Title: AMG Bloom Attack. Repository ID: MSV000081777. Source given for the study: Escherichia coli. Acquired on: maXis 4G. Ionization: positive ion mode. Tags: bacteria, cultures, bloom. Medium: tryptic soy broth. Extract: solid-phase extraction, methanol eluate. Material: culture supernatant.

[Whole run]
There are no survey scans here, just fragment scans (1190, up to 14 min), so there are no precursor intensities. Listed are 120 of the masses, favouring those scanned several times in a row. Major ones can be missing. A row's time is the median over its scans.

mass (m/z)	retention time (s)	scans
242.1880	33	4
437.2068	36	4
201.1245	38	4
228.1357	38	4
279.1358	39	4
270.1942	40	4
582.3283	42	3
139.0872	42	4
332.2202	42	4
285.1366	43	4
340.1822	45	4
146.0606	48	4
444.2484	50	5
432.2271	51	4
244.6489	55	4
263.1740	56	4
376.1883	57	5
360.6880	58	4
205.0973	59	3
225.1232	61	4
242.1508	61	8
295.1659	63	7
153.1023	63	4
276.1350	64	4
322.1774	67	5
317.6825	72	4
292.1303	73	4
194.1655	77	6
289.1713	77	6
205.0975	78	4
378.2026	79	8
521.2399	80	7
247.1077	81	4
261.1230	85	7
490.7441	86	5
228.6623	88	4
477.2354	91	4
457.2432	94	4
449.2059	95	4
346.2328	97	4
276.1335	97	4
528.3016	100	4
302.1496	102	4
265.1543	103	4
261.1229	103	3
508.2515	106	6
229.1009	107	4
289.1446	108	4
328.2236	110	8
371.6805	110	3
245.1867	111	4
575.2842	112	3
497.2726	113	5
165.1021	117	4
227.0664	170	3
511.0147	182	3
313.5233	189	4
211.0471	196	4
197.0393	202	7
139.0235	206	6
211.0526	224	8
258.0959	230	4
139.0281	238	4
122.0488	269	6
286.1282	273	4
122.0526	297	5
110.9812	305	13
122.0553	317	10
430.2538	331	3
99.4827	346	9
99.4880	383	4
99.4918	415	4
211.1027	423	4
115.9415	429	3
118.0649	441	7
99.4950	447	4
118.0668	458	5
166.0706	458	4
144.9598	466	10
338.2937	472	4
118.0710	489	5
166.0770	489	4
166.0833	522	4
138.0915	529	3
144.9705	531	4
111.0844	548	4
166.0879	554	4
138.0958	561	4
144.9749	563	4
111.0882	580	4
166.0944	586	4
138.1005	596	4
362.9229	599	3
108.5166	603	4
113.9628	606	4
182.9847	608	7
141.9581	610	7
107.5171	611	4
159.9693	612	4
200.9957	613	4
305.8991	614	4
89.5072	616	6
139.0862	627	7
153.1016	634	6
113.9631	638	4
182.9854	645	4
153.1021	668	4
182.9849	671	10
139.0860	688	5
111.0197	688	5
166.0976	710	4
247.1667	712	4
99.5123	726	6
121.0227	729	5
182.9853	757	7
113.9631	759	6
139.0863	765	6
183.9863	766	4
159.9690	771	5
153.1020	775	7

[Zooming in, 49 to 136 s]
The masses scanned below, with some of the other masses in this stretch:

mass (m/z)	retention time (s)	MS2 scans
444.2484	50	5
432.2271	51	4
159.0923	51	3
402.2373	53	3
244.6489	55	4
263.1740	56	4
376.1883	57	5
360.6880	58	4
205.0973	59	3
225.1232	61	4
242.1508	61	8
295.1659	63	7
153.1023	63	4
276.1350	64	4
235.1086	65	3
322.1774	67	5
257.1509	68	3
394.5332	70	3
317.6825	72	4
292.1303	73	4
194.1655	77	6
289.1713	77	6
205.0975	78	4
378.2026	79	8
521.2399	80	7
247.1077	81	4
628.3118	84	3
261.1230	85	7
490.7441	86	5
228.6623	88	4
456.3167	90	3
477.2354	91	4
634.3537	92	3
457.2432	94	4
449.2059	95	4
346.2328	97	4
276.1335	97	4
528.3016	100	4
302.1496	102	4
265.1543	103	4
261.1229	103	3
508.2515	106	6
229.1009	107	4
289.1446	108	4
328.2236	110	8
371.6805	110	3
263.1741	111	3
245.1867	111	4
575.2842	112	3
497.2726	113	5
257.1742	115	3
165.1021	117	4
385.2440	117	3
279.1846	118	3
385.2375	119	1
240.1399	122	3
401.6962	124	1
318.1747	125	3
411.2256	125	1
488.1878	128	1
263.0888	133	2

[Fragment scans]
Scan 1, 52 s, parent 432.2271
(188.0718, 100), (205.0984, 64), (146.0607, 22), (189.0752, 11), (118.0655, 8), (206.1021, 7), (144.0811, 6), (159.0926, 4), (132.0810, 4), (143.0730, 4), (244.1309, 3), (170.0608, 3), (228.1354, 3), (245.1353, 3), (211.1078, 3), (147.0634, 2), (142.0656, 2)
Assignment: [M+H]+ of C21H29N5O5; a weak lead is CC(C)CC(NC(=O)C(N)CC(N)=O)C(=O)NC(Cc1c[nH]c2ccccc12)C(=O)O or something close to it. Likely class: Polypeptides.
Possible structures for C21H29N5O5 [M+H]+ (probability):
  CC(C)CC(NC(=O)C(N)CC(N)=O)C(=O)NC(Cc1c[nH]c2ccccc12)C(=O)O 0.23
  CCC(C)C(NC(=O)C(N)CC(N)=O)C(=O)NC(Cc1c[nH]c2ccccc12)C(=O)O 0.07
  other 0.70
Peak formulas, by exact mass:
  118.0655 = C8H8N+
  144.0811 = C10H10N+
  146.0607 = C9H8NO+
  159.0926 = C10H11N2+
  188.0718 = C11H10NO2+
  205.0984 = C11H13N2O2+

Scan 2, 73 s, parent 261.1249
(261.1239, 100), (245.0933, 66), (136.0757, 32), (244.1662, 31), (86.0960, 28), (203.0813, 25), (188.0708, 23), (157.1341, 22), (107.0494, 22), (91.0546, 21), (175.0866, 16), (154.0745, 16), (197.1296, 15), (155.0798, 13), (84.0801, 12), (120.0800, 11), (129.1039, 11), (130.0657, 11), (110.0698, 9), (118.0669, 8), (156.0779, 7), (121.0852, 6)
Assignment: Likely cyclo(tyrosyl-prolyl), O=C1NC(Cc2ccc(O)cc2)C(=O)N2CCCC12 or a close isomer (C14H16N2O3, [M+H]+).
Possible structures for C14H16N2O3 [M+H]+ (probability):
  cyclo(tyrosyl-prolyl), O=C1NC(Cc2ccc(O)cc2)C(=O)N2CCCC12 0.36
  other 0.64
Peak formulas, by exact mass:
  84.0801 = C5H10N+
  86.0960 = C5H12N+
  91.0546 = C7H7+
  107.0494 = C7H7O+
  120.0800 = C8H10N+
  130.0657 = C9H8N+
  136.0757 = C8H10NO+
  155.0798 = C7H11N2O2+
  175.0866 = C10H11N2O+ (loss of C4H6O2)
  188.0708 = C11H10NO2+ (loss of C3H7NO)
  203.0813 = C11H11N2O2+ (loss of C3H6O)
  245.0933 = C13H13N2O3+ (loss of CH4)
  261.1239 = C14H17N2O3+ (precursor)

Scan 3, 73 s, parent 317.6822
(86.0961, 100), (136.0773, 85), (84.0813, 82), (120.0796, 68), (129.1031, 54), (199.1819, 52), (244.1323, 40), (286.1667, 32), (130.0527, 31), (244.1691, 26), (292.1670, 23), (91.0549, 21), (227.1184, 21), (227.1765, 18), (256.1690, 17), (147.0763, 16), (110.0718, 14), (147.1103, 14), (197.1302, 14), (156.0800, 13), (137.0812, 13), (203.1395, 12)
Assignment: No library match. Formula: undetermined. By mass alone: 86.0961 C5H12N+, 84.0813 C5H10N+. Commonly read as 86.0961 (leucine or isoleucine immonium), 84.0813 (lysine or pipecolate immonium), though other structures fit.

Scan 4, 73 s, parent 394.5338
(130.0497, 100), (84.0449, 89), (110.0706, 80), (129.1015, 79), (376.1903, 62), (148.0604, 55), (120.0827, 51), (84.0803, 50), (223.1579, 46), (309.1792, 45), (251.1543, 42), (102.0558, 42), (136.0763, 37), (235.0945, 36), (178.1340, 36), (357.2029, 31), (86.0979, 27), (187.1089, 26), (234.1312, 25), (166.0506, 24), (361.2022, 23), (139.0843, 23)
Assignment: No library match. Formula: undetermined. By mass alone: 102.0558 C4H8NO2+, 86.0979 C5H12N+, 84.0803 C5H10N+, 84.0449 C4H6NO+. Commonly read as 86.0979 (leucine or isoleucine immonium), 84.0803 (lysine or pipecolate immonium), 84.0449 (glutamate or glutamine fragment), though other structures fit.

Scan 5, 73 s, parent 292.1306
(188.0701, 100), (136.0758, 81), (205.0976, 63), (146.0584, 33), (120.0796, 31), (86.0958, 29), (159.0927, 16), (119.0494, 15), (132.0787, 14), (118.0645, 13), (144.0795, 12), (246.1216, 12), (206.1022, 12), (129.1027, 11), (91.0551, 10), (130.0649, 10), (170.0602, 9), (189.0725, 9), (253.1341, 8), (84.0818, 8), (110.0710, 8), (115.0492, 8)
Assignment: Likely NC(CO)C(=O)NC(Cc1c[nH]c2ccccc12)C(=O)O or a close isomer (C14H17N3O4, [M+H]+). Likely class: Carboxylic acids and derivatives.
Peak formulas, by exact mass:
  84.0818 = C5H10N+
  86.0958 = C5H12N+
  91.0551 = C7H7+
  110.0710 = C5H8N3+
  115.0492 = C4H7N2O2+
  118.0645 = C8H8N+
  119.0494 = C8H7O+
  120.0796 = C8H10N+
  129.1027 = C6H13N2O+
  130.0649 = C9H8N+
  136.0758 = C8H10NO+
  144.0795 = C10H10N+
  146.0584 = C9H8NO+
  159.0927 = C10H11N2+
  170.0602 = C11H8NO+
  188.0701 = C11H10NO2+
  205.0976 = C11H13N2O2+ (loss of C3H5NO2)
  246.1216 = C13H16N3O2+ (loss of CH2O2)

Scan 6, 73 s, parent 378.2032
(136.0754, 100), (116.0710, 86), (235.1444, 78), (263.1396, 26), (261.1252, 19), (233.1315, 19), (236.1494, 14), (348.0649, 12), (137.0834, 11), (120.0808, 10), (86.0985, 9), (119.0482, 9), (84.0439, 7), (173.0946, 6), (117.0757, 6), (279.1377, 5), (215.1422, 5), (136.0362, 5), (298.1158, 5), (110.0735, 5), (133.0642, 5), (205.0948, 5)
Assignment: [M+H]+ of C19H27N3O5; a weak lead is Tyr-Val-Pro, CC(C)C(NC(=O)C(N)Cc1ccc(O)cc1)C(=O)N1CCCC1C(=O)O or something close to it. Likely class: Carboxylic acids and derivatives.
Peak formulas, by exact mass:
  84.0439 = C4H6NO+
  116.0710 = C5H10NO2+
  119.0482 = C8H7O+
  120.0808 = C8H10N+
  133.0642 = C9H9O+
  136.0754 = C8H10NO+
  173.0946 = C12H13O+
  215.1422 = C15H19O+
  233.1315 = C18H17+
  235.1444 = C13H19N2O2+
  263.1396 = C14H19N2O3+
  298.1158 = C16H16N3O3+

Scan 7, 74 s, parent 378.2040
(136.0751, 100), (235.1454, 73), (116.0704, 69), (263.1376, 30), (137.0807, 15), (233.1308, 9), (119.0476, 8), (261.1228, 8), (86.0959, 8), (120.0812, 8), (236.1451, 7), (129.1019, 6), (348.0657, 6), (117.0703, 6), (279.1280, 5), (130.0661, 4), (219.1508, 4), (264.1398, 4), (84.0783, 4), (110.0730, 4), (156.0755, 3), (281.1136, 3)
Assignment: [M+H]+ of C19H27N3O5; a weak lead is Tyr-Val-Pro, CC(C)C(NC(=O)C(N)Cc1ccc(O)cc1)C(=O)N1CCCC1C(=O)O or something close to it. Likely class: Carboxylic acids and derivatives.
Peak formulas, by exact mass:
  86.0959 = C5H12N+
  116.0704 = C5H10NO2+
  117.0703 = C9H9+
  120.0812 = C8H10N+
  129.1019 = C6H13N2O+
  130.0661 = C9H8N+
  136.0751 = C8H10NO+
  219.1508 = C13H19N2O+
  233.1308 = C18H17+
  236.1451 = C17H18N+
  261.1228 = C14H17N2O3+
  263.1376 = C14H19N2O3+

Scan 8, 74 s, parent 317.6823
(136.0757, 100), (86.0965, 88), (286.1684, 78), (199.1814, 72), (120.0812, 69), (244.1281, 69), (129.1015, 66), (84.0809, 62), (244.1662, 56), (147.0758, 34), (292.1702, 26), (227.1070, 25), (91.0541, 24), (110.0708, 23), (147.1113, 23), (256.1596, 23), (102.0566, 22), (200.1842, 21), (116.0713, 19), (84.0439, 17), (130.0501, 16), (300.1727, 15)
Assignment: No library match. Formula: undetermined. By mass alone: 116.0713 C5H10NO2+, 86.0965 C5H12N+, 84.0809 C5H10N+. Commonly read as 86.0965 (leucine or isoleucine immonium), 84.0809 (lysine or pipecolate immonium), though other structures fit.

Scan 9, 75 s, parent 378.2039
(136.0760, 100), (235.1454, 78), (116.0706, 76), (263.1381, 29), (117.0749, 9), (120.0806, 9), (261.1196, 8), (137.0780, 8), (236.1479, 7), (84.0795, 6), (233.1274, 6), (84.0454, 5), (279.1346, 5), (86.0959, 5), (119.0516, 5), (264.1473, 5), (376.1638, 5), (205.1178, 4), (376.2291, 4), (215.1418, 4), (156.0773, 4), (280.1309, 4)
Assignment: [M+H]+ of C19H27N3O5; a weak lead is Tyr-Val-Pro, CC(C)C(NC(=O)C(N)Cc1ccc(O)cc1)C(=O)N1CCCC1C(=O)O or something close to it. Likely class: Carboxylic acids and derivatives.
Peak formulas, by exact mass:
  84.0454 = C4H6NO+
  84.0795 = C5H10N+
  86.0959 = C5H12N+
  116.0706 = C5H10NO2+
  120.0806 = C8H10N+
  136.0760 = C8H10NO+
  205.1178 = C8H17N2O4+
  233.1274 = C13H17N2O2+
  263.1381 = C14H19N2O3+
  264.1473 = C17H18N3+
  279.1346 = C14H19N2O4+ (loss of C5H9NO)

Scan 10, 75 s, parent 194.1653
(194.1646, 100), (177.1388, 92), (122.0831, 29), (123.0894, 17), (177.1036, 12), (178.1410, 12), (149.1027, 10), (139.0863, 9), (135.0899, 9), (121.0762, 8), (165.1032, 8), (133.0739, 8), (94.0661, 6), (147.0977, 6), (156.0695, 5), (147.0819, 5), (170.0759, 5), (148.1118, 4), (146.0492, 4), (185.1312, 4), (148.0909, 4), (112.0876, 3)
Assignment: C11H20N3+; most likely C11H19N3 as [M+H]+. No structure assigned.
Peak formulas, by exact mass:
  94.0661 = C6H8N+
  121.0762 = C7H9N2+ (loss of C4H11N)
  135.0899 = C8H11N2+ (loss of C3H9N)
  148.1118 = C10H14N+ (loss of CH6N2)
  177.1388 = C11H17N2+ (loss of NH3)
  194.1646 = C11H20N3+ (precursor)

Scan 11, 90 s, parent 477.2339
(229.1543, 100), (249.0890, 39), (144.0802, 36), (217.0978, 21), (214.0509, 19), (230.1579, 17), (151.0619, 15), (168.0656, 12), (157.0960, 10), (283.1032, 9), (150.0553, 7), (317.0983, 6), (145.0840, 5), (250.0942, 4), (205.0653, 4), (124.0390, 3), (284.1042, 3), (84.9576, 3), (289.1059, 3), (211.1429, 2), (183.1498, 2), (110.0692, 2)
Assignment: C20H37N4O7S+; most likely C20H36N4O7S as [M+H]+. No structure assigned. Likely class: Polypeptides. This scan alone may not settle the call.
Possible structures for C20H36N4O7S [M+H]+ (probability):
  CCC(C)C(NC(=O)C1CCCN1C(=O)C(CCS(C)=O)NC(=O)C(N)C(C)O)C(=O)O (in silico) 0.07
  CC(C)CC(NC(=O)C1CCCN1C(=O)C(CCS(C)=O)NC(=O)C(N)C(C)O)C(=O)O (in silico) 0.03
  other 0.90
Peak formulas, by exact mass:
  144.0802 = C10H10N+
  150.0553 = C8H8NO2+
  151.0619 = C6H7N4O+
  157.0960 = C7H13N2O2+
  168.0656 = C8H10NO3+
  229.1543 = C11H21N2O3+
  283.1032 = C11H15N4O5+

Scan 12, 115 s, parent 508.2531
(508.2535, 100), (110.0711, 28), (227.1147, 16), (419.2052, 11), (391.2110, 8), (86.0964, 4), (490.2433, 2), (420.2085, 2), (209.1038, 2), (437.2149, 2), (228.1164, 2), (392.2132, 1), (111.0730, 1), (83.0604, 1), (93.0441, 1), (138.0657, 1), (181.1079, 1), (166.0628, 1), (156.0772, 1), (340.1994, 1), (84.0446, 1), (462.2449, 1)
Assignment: C22H34N7O7+; most likely C22H33N7O7 as [M+H]+. No structure assigned. Likely class: Polypeptides.
Possible structures for C22H33N7O7 [M+H]+ (probability):
  CC(C)CC(NC(=O)CNC(=O)C1CCC(=O)N1)C(=O)NC(Cc1cnc[nH]1)C(=O)NC(C)C(=O)O (in silico) 0.12
  CCC(C)C(NC(=O)CNC(=O)C1CCC(=O)N1)C(=O)NC(Cc1cnc[nH]1)C(=O)NC(C)C(=O)O (in silico) 0.07
  other 0.81
Peak formulas, by exact mass:
  83.0604 = C4H7N2+
  86.0964 = C5H12N+
  110.0711 = C5H8N3+
  209.1038 = C9H13N4O2+
  437.2149 = C19H29N6O6+ (loss of C3H5NO)
  490.2433 = C22H32N7O6+ (loss of H2O)
  508.2535 = C22H34N7O7+ (precursor)

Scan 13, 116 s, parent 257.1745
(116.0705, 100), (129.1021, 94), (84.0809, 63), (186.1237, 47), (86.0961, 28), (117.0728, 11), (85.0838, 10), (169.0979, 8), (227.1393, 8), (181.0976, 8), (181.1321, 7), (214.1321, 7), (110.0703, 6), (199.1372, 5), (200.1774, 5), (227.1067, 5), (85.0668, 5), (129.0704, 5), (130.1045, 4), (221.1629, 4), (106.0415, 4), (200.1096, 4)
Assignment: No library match. Formula: undetermined. By mass alone: 86.0961 C5H12N+, 84.0809 C5H10N+. Commonly read as 86.0961 (leucine or isoleucine immonium), 84.0809 (lysine or pipecolate immonium), though other structures fit.

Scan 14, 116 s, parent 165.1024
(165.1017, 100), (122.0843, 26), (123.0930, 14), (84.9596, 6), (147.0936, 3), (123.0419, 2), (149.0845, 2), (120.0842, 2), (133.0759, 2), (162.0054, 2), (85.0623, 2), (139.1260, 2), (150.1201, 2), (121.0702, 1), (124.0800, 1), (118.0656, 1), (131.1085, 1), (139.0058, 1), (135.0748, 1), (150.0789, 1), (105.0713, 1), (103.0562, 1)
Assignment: C9H13N2O+; most likely C9H12N2O as [M+H]+. No structure assigned. Likely class: Diazines. This scan alone may not settle the call.
Peak formulas, by exact mass:
  105.0713 = C8H9+ (loss of CH4N2O)
  118.0656 = C8H8N+ (loss of CH5NO)
  123.0930 = C7H11N2+ (loss of C2H2O)
  133.0759 = C8H9N2+ (loss of CH4O)
  165.1017 = C9H13N2O+ (precursor)

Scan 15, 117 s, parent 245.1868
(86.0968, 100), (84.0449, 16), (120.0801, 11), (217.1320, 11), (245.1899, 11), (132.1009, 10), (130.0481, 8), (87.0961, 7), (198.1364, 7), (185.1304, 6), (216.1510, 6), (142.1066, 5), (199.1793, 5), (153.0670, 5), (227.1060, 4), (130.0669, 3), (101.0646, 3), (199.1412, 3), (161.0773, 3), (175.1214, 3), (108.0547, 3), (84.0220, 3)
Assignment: Likely H-Ile-Leu-OH, CCC(C)C(N)C(=O)NC(CC(C)C)C(=O)O or a close isomer (C12H24N2O3, [M+H]+). Likely class: Carboxylic acids and derivatives.
Peak formulas, by exact mass:
  84.0449 = C4H6NO+
  86.0968 = C5H12N+
  120.0801 = C8H10N+
  130.0481 = C5H8NO3+
  132.1009 = C6H14NO2+
  199.1793 = C11H23N2O+ (loss of CH2O2)

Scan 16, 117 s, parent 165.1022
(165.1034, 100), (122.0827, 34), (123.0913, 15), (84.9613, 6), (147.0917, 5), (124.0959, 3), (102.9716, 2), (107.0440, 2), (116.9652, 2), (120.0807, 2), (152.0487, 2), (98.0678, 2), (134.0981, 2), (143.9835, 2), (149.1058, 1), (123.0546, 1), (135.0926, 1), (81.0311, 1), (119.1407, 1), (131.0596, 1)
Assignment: C9H13N2O+; most likely C9H12N2O as [M+H]+. No structure assigned. Likely class: Diazines.
Peak formulas, by exact mass:
  120.0807 = C8H10N+ (loss of CH3NO)
  123.0913 = C7H11N2+ (loss of C2H2O)
  147.0917 = C9H11N2+ (loss of H2O)
  165.1034 = C9H13N2O+ (precursor)

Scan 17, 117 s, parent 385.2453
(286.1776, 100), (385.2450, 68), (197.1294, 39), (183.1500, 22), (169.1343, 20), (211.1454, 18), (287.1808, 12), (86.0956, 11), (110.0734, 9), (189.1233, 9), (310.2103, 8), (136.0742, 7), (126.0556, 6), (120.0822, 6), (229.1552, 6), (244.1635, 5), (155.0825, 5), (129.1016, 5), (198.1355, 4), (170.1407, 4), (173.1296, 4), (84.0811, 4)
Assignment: C18H33N4O5+; most likely C18H32N4O5 as [M+H]+. No structure assigned. Likely class: Polypeptides.
Possible structures for C18H32N4O5 [M+H]+ (probability):
  CC(C)CC(NC(=O)C1CCCN1C(=O)C(N)C(C)C)C(=O)NCC(=O)O (in silico) 0.17
  CCC(C)C(NC(=O)C1CCCN1C(=O)C(N)C(C)C)C(=O)NCC(=O)O (in silico) 0.05
  other 0.78
Peak formulas, by exact mass:
  86.0956 = C5H12N+
  126.0556 = C6H8NO2+
  129.1016 = C6H13N2O+
  155.0825 = C7H11N2O2+
  169.1343 = C9H17N2O+
  183.1500 = C10H19N2O+
  189.1233 = C8H17N2O3+
  197.1294 = C10H17N2O2+
  229.1552 = C11H21N2O3+
  244.1635 = C11H22N3O3+
  310.2103 = C16H28N3O3+ (loss of C2H5NO2)

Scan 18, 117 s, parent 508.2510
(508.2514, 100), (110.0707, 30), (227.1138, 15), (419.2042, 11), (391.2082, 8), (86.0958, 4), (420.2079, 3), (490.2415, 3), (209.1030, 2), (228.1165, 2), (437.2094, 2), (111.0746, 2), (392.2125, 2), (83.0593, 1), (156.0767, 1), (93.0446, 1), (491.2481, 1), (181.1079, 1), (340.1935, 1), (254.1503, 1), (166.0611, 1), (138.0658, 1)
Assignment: C22H34N7O7+; most likely C22H33N7O7 as [M+H]+. No structure assigned. Likely class: Polypeptides.
Possible structures for C22H33N7O7 [M+H]+ (probability):
  CC(C)CC(NC(=O)CNC(=O)C1CCC(=O)N1)C(=O)NC(Cc1cnc[nH]1)C(=O)NC(C)C(=O)O (in silico) 0.12
  CCC(C)C(NC(=O)CNC(=O)C1CCC(=O)N1)C(=O)NC(Cc1cnc[nH]1)C(=O)NC(C)C(=O)O (in silico) 0.07
  other 0.81
Peak formulas, by exact mass:
  83.0593 = C4H7N2+
  86.0958 = C5H12N+
  110.0707 = C5H8N3+
  391.2082 = C18H27N6O4+
  419.2042 = C19H27N6O5+ (loss of C3H7NO2)
  437.2094 = C19H29N6O6+ (loss of C3H5NO)
  490.2415 = C22H32N7O6+ (loss of H2O)
  508.2514 = C22H34N7O7+ (precursor)

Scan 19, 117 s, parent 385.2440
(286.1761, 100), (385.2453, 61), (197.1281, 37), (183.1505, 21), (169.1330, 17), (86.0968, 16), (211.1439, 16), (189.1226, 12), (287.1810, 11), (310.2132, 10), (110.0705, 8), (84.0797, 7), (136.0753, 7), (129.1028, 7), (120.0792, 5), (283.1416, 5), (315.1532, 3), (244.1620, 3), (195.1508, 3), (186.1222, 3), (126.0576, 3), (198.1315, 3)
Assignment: C18H33N4O5+; most likely C18H32N4O5 as [M+H]+. No structure assigned. Likely class: Polypeptides.
Possible structures for C18H32N4O5 [M+H]+ (probability):
  CC(C)CC(NC(=O)C1CCCN1C(=O)C(N)C(C)C)C(=O)NCC(=O)O (in silico) 0.15
  CCC(C)C(NC(=O)C1CCCN1C(=O)C(N)C(C)C)C(=O)NCC(=O)O (in silico) 0.04
  other 0.81
Peak formulas, by exact mass:
  84.0797 = C5H10N+
  86.0968 = C5H12N+
  110.0705 = C5H8N3+
  120.0792 = C8H10N+
  129.1028 = C6H13N2O+
  136.0753 = C8H10NO+
  169.1330 = C9H17N2O+
  183.1505 = C10H19N2O+
  189.1226 = C8H17N2O3+
  197.1281 = C10H17N2O2+
  211.1439 = C11H19N2O2+
  283.1416 = C12H19N4O4+
  286.1761 = C13H24N3O4+ (loss of C5H9NO)
  310.2132 = C16H28N3O3+ (loss of C2H5NO2)
  385.2453 = C18H33N4O5+ (precursor)

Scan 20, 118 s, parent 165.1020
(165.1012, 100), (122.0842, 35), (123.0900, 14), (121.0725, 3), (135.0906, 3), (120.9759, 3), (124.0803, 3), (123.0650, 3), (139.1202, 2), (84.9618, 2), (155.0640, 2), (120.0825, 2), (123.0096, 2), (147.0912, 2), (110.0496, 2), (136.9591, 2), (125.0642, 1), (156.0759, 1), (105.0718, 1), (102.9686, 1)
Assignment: C9H13N2O+; most likely C9H12N2O as [M+H]+. No structure assigned. Likely class: Diazines. This scan alone may not settle the call.
Peak formulas, by exact mass:
  135.0906 = C8H11N2+ (loss of CH2O)
  147.0912 = C9H11N2+ (loss of H2O)
  165.1012 = C9H13N2O+ (precursor)

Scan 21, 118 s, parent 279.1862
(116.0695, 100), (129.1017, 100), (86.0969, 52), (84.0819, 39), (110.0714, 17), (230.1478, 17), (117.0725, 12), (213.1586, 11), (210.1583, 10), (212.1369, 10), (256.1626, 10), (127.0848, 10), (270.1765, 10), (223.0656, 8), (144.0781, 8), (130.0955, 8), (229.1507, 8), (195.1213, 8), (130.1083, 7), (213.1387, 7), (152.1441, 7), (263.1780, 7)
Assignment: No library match. Formula: undetermined. By mass alone: 152.1441 C10H18N+, 130.0955 C5H12N3O+, 116.0695 C5H10NO2+, 86.0969 C5H12N+, 84.0819 C5H10N+. Commonly read as 86.0969 (leucine or isoleucine immonium), 84.0819 (lysine or pipecolate immonium), though other structures fit.

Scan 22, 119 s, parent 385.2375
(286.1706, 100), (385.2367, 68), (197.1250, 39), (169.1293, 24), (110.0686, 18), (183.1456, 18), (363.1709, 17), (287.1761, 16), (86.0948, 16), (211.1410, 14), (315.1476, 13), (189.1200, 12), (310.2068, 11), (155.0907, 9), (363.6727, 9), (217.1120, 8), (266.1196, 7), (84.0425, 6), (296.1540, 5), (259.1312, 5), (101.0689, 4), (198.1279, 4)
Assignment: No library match. Formula: undetermined. Losses from the precursor: C2H5NO2 to 310.2068. By mass alone: 86.0948 C5H12N+. Commonly read as 86.0948 (leucine or isoleucine immonium), though other structures fit.

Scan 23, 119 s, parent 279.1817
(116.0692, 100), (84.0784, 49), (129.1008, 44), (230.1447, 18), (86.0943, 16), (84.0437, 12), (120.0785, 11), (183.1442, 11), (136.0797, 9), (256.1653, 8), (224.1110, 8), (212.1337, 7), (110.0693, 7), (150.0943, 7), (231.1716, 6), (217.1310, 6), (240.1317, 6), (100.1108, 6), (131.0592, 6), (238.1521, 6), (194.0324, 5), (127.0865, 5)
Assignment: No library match. Formula: undetermined. By mass alone: 116.0692 C5H10NO2+, 100.1108 C6H14N+.

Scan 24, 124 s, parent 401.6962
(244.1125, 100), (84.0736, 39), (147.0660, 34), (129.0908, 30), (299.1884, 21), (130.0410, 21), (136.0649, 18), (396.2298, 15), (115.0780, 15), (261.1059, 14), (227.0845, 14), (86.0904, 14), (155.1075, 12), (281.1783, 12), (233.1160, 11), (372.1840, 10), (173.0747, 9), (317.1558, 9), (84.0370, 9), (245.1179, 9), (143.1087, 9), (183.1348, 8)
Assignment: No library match. Formula: undetermined. By mass alone: 155.1075 C9H15O2+.

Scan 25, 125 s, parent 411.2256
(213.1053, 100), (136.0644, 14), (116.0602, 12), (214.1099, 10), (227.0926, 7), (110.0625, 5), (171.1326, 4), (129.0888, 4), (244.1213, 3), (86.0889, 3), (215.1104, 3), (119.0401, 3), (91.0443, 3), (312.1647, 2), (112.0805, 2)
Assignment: Tentative composition C19H31N4O6+. Another ion of the same compound would help confirm this. Much of the strong signal is not assigned to this ion.

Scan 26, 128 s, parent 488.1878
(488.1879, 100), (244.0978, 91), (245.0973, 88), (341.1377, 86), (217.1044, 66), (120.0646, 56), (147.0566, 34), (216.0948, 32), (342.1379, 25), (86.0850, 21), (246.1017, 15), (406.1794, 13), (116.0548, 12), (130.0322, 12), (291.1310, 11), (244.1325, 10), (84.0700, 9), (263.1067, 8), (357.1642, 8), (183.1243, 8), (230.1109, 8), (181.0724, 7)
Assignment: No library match. Ranked ion formulas (unconfirmed): C20H30N3O11+, score 0.09. By mass alone: 120.0646 C4H10NO3+.

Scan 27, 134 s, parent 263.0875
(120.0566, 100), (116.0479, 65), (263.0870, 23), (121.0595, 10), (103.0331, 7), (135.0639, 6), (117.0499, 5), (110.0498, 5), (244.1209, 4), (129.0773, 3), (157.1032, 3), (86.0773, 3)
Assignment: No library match. Ranked ion formulas (unconfirmed): C9H15N2O7+, score 0.22.

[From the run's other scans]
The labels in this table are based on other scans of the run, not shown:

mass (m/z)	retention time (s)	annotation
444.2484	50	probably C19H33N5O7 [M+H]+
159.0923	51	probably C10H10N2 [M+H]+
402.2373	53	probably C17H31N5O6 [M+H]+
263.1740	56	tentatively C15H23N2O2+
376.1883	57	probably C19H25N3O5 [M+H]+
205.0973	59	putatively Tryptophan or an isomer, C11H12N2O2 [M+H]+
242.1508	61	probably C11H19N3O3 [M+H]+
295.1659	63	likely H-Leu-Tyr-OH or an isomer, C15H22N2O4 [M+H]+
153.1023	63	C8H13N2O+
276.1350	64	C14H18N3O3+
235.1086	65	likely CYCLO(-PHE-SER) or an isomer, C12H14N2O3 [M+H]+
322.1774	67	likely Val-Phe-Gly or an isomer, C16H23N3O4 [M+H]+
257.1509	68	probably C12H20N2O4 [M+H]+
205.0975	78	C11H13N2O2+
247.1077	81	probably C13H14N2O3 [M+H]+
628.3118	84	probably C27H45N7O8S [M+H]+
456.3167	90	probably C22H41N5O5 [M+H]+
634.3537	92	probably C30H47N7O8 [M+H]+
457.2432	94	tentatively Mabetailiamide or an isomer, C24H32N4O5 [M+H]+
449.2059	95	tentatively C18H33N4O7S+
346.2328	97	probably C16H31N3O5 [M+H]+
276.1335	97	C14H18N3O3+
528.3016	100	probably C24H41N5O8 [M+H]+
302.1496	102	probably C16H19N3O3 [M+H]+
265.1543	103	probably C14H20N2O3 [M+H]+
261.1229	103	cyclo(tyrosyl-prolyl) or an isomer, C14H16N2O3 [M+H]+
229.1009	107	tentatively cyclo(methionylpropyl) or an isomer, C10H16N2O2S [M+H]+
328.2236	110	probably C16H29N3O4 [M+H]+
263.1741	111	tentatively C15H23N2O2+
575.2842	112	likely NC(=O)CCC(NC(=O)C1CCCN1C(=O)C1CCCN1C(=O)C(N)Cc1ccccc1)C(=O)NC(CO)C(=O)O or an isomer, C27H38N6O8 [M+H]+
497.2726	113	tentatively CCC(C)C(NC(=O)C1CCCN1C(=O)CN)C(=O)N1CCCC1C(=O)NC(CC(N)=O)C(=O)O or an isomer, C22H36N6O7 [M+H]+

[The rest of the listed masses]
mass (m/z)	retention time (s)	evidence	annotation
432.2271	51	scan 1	tentatively CC(C)CC(NC(=O)C(N)CC(N)=O)C(=O)NC(Cc1c[nH]c2ccccc12)C(=O)O or an isomer, C21H29N5O5 [M+H]+
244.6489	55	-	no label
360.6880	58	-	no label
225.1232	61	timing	probably [M+H-NH3]+ of the molecule that gives 242.1508 (C11H19N3O3)
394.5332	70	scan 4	no label
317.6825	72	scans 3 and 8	no label
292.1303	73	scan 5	likely NC(CO)C(=O)NC(Cc1c[nH]c2ccccc12)C(=O)O or an isomer, C14H17N3O4 [M+H]+
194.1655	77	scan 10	probably C11H19N3 [M+H]+
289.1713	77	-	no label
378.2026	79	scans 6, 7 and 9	tentatively Tyr-Val-Pro or an isomer, C19H27N3O5 [M+H]+
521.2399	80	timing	probably [2M+H]+ of the molecule that gives 261.1230 (likely cyclo(tyrosyl-prolyl) or an isomer)
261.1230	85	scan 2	likely cyclo(tyrosyl-prolyl) or an isomer, C14H16N2O3 [M+H]+
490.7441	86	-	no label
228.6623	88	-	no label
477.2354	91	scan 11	probably C20H36N4O7S [M+H]+
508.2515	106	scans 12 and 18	probably C22H33N7O7 [M+H]+
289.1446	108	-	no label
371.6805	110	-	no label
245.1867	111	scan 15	likely H-Ile-Leu-OH or an isomer, C12H24N2O3 [M+H]+
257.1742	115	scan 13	no label
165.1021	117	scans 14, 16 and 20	probably C9H12N2O [M+H]+
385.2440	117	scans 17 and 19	probably C18H32N4O5 [M+H]+
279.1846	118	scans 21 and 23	no label
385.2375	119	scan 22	no label
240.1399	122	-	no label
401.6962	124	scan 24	no label
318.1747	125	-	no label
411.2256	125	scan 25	tentatively C19H31N4O6+ (the spectrum may be mixed)
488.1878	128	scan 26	no label
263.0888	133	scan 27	no label

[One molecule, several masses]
- At 61 s, 2 masses probably come from one molecule, C11H19N3O3: 242.1508 [M+H]+ and 225.1232 [M+H-NH3]+.
- At 85 s, 2 masses probably come from one molecule, likely cyclo(tyrosyl-prolyl) or an isomer (C14H16N2O3): 261.1230 [M+H]+ and 521.2399 [2M+H]+.